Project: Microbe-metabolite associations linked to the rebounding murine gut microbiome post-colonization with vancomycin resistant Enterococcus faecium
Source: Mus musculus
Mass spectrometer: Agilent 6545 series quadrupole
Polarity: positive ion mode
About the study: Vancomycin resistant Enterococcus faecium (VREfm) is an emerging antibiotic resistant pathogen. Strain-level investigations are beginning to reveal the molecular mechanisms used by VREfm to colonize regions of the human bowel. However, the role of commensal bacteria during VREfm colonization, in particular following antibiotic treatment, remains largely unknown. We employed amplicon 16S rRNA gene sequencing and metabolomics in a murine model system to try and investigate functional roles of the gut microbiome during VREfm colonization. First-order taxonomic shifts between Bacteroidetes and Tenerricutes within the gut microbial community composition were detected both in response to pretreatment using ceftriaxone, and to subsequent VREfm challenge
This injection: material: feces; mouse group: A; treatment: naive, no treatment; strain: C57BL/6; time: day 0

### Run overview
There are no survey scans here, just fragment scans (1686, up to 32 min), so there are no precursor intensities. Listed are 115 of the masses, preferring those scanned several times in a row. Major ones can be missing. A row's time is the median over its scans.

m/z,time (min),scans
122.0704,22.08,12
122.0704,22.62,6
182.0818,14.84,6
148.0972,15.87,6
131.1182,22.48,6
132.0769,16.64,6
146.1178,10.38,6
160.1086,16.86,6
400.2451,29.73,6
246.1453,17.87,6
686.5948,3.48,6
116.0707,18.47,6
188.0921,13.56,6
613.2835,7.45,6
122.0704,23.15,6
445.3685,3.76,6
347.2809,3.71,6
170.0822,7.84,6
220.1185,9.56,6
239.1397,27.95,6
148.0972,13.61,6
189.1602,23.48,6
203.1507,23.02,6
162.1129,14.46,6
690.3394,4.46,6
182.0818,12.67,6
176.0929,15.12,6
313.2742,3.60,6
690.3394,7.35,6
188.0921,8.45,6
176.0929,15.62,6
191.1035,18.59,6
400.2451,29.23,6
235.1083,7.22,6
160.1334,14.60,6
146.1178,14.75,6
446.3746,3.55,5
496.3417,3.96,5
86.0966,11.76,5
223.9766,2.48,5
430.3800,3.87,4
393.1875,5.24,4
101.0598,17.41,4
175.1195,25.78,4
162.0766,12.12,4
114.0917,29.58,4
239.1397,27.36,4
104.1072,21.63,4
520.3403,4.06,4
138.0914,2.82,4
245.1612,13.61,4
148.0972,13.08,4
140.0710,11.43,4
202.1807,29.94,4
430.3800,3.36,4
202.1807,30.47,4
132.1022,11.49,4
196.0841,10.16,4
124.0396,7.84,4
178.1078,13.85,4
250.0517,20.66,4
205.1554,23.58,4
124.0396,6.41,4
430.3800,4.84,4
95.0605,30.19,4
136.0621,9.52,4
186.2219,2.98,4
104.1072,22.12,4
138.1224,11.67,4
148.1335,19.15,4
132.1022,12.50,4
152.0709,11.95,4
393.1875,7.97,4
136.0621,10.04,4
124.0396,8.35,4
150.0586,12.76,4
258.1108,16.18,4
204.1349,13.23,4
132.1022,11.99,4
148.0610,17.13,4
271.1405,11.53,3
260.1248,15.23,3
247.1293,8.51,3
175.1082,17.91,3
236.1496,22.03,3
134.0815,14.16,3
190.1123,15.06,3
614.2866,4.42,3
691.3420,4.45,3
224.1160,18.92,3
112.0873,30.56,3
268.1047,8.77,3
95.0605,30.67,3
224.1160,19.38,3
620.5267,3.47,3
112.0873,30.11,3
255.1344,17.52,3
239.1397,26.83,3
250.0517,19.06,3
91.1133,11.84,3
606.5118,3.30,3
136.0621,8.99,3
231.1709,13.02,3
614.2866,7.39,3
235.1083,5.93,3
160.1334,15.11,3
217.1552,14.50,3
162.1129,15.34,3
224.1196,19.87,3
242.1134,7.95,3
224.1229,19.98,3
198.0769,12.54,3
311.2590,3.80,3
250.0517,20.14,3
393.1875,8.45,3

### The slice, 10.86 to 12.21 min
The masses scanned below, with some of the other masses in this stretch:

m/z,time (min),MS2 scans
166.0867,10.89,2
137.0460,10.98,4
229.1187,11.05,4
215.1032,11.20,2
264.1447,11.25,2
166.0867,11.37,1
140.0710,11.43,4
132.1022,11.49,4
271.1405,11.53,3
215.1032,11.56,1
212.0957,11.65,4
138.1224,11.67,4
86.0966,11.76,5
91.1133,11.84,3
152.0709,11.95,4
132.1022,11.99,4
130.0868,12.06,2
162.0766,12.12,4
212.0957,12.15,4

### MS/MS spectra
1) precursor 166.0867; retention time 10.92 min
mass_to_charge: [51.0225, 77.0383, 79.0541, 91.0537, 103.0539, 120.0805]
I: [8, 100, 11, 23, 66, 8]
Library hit: Phenylalanine; C9H11NO2; [M+H]+; NC(Cc1ccccc1)C(=O)O.

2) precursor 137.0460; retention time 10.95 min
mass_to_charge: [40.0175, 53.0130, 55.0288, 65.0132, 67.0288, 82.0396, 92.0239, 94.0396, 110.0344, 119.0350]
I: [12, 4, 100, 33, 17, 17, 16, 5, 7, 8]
C5H4N4O, seen as [M+H]+. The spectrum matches Hypoxanthine, [nH]1cnc2c(O)ncnc12 (MSI level 2).

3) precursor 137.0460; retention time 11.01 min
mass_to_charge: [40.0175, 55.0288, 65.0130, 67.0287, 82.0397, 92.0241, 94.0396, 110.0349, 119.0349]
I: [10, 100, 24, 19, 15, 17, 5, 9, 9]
Neutral formula C5H4N4O ([M+H]+); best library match Hypoxanthine, SMILES n1cnc(O)c2nc[nH]c12.

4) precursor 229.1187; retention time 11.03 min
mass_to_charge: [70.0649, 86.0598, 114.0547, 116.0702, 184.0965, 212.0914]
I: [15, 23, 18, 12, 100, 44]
C10H17N2O4+; most likely C10H16N2O4 as [M+H]+. No structure assigned. (p = 0.98). Class: Carboxylic acids and derivatives.
Candidates for C10H16N2O4 [M+H]+, with the chance of each: NC(=O)CCCC(=O)N1CCCC1C(=O)O (in silico), p=0.21; other, p=0.79

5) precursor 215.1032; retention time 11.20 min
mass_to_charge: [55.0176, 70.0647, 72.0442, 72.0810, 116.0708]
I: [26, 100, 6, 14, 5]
C9H15N2O4+; most likely C9H14N2O4 as [M+H]+. No structure assigned. (p = 0.99).
Candidates for C9H14N2O4 [M+H]+, with the chance of each: NC(=O)CCC(=O)N1CCCC1C(=O)O (in silico), p=0.19; CC(C(N)=O)C(=O)N1CCCC1C(=O)O, p=0.04; other, p=0.77

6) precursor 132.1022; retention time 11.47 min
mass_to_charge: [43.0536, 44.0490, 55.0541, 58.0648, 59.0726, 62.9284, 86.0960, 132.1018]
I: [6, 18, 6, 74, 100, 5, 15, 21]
Losses from the precursor: CH2O2 to 86.0960. [M+H]+ of C6H13NO2; a weak lead is Leucine, CC(C)CC(N)C(=O)O or something close to it. (p = 0.58) Class: Carboxylic acids and derivatives.

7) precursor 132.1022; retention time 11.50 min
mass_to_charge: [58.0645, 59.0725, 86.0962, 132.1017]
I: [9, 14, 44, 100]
Losses from the precursor: CH2O2 to 86.0962. [M+H]+ of C6H13NO2; a weak lead is Leucine, CC(C)CC(N)C(=O)O or something close to it. (p = 0.58) Class: Carboxylic acids and derivatives.

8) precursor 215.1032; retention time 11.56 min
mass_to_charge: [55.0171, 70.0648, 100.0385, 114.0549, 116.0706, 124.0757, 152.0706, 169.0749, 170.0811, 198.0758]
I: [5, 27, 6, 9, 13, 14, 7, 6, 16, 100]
C9H15N2O4+; most likely C9H14N2O4 as [M+H]+. No structure assigned. (p = 0.99).
Candidates for C9H14N2O4 [M+H]+, with the chance of each: NC(=O)CCC(=O)N1CCCC1C(=O)O (in silico), p=0.22; other, p=0.78

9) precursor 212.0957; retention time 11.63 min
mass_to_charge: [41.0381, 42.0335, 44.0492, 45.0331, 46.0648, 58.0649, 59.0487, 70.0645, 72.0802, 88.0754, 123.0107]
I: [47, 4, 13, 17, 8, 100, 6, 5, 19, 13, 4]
[M]+ of C7H18NO4S, probably C[N+](C)(CCO)CCCS(=O)(=O)[O-]. (p = 0.81).
Candidates for C7H17NO4S [M]+, with the chance of each: C[N+](C)(CCO)CCCS(=O)(=O)[O-], p=0.81; other, p=0.19

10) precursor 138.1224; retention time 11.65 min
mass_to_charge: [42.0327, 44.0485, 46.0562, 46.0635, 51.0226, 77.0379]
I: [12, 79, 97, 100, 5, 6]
Formula: undetermined. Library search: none.

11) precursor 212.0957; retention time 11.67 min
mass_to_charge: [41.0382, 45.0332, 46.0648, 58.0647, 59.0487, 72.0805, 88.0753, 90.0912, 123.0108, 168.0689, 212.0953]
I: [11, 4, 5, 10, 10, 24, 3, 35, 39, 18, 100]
Composition C7H18NO4S+; not identified further. (p = 1.00)

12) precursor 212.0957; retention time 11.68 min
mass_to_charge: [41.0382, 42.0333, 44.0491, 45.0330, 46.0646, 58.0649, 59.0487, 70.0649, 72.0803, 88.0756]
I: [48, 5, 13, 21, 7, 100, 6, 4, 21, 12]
Fragments: 58.0649 C3H8N+, 45.0330 C2H5O+, 41.0382 C3H5+. [M]+ of C7H18NO4S, probably C[N+](C)(CCO)CCCS(=O)(=O)[O-]. (p = 0.81).
Candidates for C7H17NO4S [M]+, with the chance of each: C[N+](C)(CCO)CCCS(=O)(=O)[O-], p=0.81; other, p=0.19

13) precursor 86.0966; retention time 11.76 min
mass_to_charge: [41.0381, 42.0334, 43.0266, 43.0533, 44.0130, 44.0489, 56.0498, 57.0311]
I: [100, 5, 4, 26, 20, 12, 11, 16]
Losses from the precursor: C3H6 to 44.0489, C2H7N to 41.0381. Fragments: 44.0489 C2H6N+, 43.0533 C3H7+, 41.0381 C3H5+. C5H12N+; most likely C5H11N as [M+H]+. No structure assigned. (p = 0.81).
Candidates for C5H11N [M+H]+, with the chance of each: 1-propylaziridine, CCCN1CC1, p=0.05; 3-methylbutan-1-imine, CC(C)CC=N, p=0.05; pentan-2-imine, CCCC(C)=N, p=0.04; other, p=0.86

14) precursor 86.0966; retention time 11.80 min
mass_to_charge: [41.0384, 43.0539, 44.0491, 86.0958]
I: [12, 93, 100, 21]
C5H12N+; most likely C5H11N as [M+H]+. No structure assigned. (p = 0.88).
Candidates for C5H11N [M+H]+, with the chance of each: 1-propylaziridine, CCCN1CC1, p=0.05; 3-methylbutan-1-imine, CC(C)CC=N, p=0.05; pentan-2-imine, CCCC(C)=N, p=0.04; other, p=0.86

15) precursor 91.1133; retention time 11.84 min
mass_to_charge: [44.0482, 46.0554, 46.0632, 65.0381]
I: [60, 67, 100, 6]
Possibly a dimer of the ion at 46.0632. Losses from the precursor: C2H7N to 46.0554. Formula: undetermined. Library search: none.

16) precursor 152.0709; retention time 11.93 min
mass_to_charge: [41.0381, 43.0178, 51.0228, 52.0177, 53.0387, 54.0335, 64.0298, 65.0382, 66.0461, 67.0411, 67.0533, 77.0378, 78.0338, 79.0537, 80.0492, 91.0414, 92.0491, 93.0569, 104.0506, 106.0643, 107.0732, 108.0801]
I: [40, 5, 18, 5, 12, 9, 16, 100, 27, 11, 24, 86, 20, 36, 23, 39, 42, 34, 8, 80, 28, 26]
Losses from the precursor: CO2 to 108.0801, CH2O2 to 106.0643, C2H4O2 to 92.0491, C2H5NO2 to 77.0378. Assigned ions: 106.0643 C7H8N+, 92.0491 C6H6N+, 79.0537 C6H7+, 77.0378 C6H5+, 65.0382 C5H5+, 41.0381 C3H5+. C8H10NO2+; most likely C8H9NO2 as [M+H]+. No structure assigned. (p = 0.77). Class: Pyridines and derivatives.
Candidates for C8H9NO2 [M+H]+, with the chance of each: 2,6-dimethylpyridine-3-carboxylic acid, Cc1ccc(C(=O)O)c(C)n1, p=0.10; other, p=0.90

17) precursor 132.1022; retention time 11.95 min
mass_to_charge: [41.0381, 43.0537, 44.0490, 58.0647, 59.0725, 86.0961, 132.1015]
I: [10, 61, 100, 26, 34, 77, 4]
Losses from the precursor: CH2O2 to 86.0961. Fragments: 86.0961 C5H12N+, 58.0647 C3H8N+, 44.0490 C2H6N+, 43.0537 C3H7+, 41.0381 C3H5+. [M+H]+ of C6H13NO2; a weak lead is Leucine, CC(C)CC(N)C(=O)O or something close to it. (p = 0.61)

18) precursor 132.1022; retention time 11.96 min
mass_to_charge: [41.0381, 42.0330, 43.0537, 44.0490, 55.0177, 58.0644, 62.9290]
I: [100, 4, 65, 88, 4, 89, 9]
Losses from the precursor: C3H9NO2 to 41.0381. [M+H]+ of C6H13NO2; probably Leucine, CC(C)CC(N)C(=O)O or a near isomer. (p = 0.72) Class: Carboxylic acids and derivatives.

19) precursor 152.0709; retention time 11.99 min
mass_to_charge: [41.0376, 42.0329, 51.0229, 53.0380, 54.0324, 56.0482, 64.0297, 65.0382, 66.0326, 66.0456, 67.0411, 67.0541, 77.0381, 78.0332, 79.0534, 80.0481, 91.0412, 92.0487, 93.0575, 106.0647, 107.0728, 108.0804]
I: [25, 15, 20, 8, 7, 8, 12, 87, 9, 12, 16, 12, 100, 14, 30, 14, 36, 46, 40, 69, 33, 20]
C8H10NO2+; most likely C8H9NO2 as [M+H]+. No structure assigned. (p = 0.77).
Candidates for C8H9NO2 [M+H]+, with the chance of each: 2,6-dimethylpyridine-3-carboxylic acid, Cc1ccc(C(=O)O)c(C)n1, p=0.10; other, p=0.90

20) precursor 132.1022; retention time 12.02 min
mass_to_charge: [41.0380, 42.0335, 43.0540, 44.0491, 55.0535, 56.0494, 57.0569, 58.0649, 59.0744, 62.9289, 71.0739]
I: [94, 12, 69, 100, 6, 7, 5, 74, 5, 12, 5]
Losses from the precursor: C3H9NO2 to 41.0380. Peaks explained: 58.0649 C3H8N+, 56.0494 C3H6N+, 44.0491 C2H6N+, 43.0540 C3H7+, 42.0335 C2H4N+, 41.0380 C3H5+. [M+H]+ of C6H13NO2; probably Leucine, CC(C)CC(N)C(=O)O or a near isomer. (p = 0.72)

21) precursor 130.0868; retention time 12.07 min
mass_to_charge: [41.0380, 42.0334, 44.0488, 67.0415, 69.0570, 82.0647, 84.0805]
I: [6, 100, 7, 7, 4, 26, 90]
Losses from the precursor: CH2O2 to 84.0805. [M+H]+ of C6H11NO2; best candidate, uncertain: N-Methyl-L-proline, CN1CCCC1C(=O)O. (p = 0.54).
Candidates for C6H11NO2 [M+H]+, with the chance of each: N-Methyl-L-proline, CN1CCCC1C(=O)O, p=0.54; other, p=0.46

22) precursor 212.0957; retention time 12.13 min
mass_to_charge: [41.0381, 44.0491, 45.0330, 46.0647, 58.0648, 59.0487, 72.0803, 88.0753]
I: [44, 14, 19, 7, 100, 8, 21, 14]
[M]+ of C7H18NO4S, probably C[N+](C)(CCO)CCCS(=O)(=O)[O-]. (p = 0.81).
Candidates for C7H17NO4S [M]+, with the chance of each: C[N+](C)(CCO)CCCS(=O)(=O)[O-], p=0.81; other, p=0.19

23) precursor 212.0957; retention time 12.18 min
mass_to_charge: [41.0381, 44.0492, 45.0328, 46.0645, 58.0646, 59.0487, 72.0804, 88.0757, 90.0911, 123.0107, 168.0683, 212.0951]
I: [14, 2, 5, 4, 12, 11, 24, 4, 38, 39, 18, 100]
Assigned ions: 168.0683 C5H14NO3S+, 123.0107 C3H7O3S+, 90.0911 C4H12NO+, 72.0804 C4H10N+. Composition C7H18NO4S+; not identified further. (p = 1.00) Class: Organic sulfonic acids and derivatives.

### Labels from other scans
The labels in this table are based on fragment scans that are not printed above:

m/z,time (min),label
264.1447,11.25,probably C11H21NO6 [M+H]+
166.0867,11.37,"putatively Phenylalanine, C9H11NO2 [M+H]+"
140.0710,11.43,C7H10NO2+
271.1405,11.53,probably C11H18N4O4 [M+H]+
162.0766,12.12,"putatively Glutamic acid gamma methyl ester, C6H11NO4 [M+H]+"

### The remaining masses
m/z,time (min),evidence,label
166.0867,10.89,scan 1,"putatively Phenylalanine, C9H11NO2 [M+H]+"
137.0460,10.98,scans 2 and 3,"putatively Hypoxanthine, C5H4N4O [M+H]+"
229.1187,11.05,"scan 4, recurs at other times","probably C10H16N2O4 [M+H]+ (perhaps background, or a peak's tail)"
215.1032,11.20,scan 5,probably C9H14N2O4 [M+H]+
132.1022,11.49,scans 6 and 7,"tentatively Leucine or an isomer, C6H13NO2 [M+H]+"
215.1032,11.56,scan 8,probably C9H14N2O4 [M+H]+
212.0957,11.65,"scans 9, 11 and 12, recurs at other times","likely C[N+](C)(CCO)CCCS(=O)(=O)[O-], C7H18NO4S [M]+, usually a lab contaminant (perhaps background, or a peak's tail)"
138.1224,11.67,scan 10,unknown
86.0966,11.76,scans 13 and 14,probably C5H11N [M+H]+
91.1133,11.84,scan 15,unknown
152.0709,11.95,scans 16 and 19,probably C8H9NO2 [M+H]+
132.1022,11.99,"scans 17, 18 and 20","likely Leucine or an isomer, C6H13NO2 [M+H]+"
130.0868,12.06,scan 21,"tentatively N-Methyl-L-proline, C6H11NO2 [M+H]+"
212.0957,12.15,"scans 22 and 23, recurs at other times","likely C[N+](C)(CCO)CCCS(=O)(=O)[O-], C7H18NO4S [M]+, usually a lab contaminant (perhaps background, or a peak's tail)"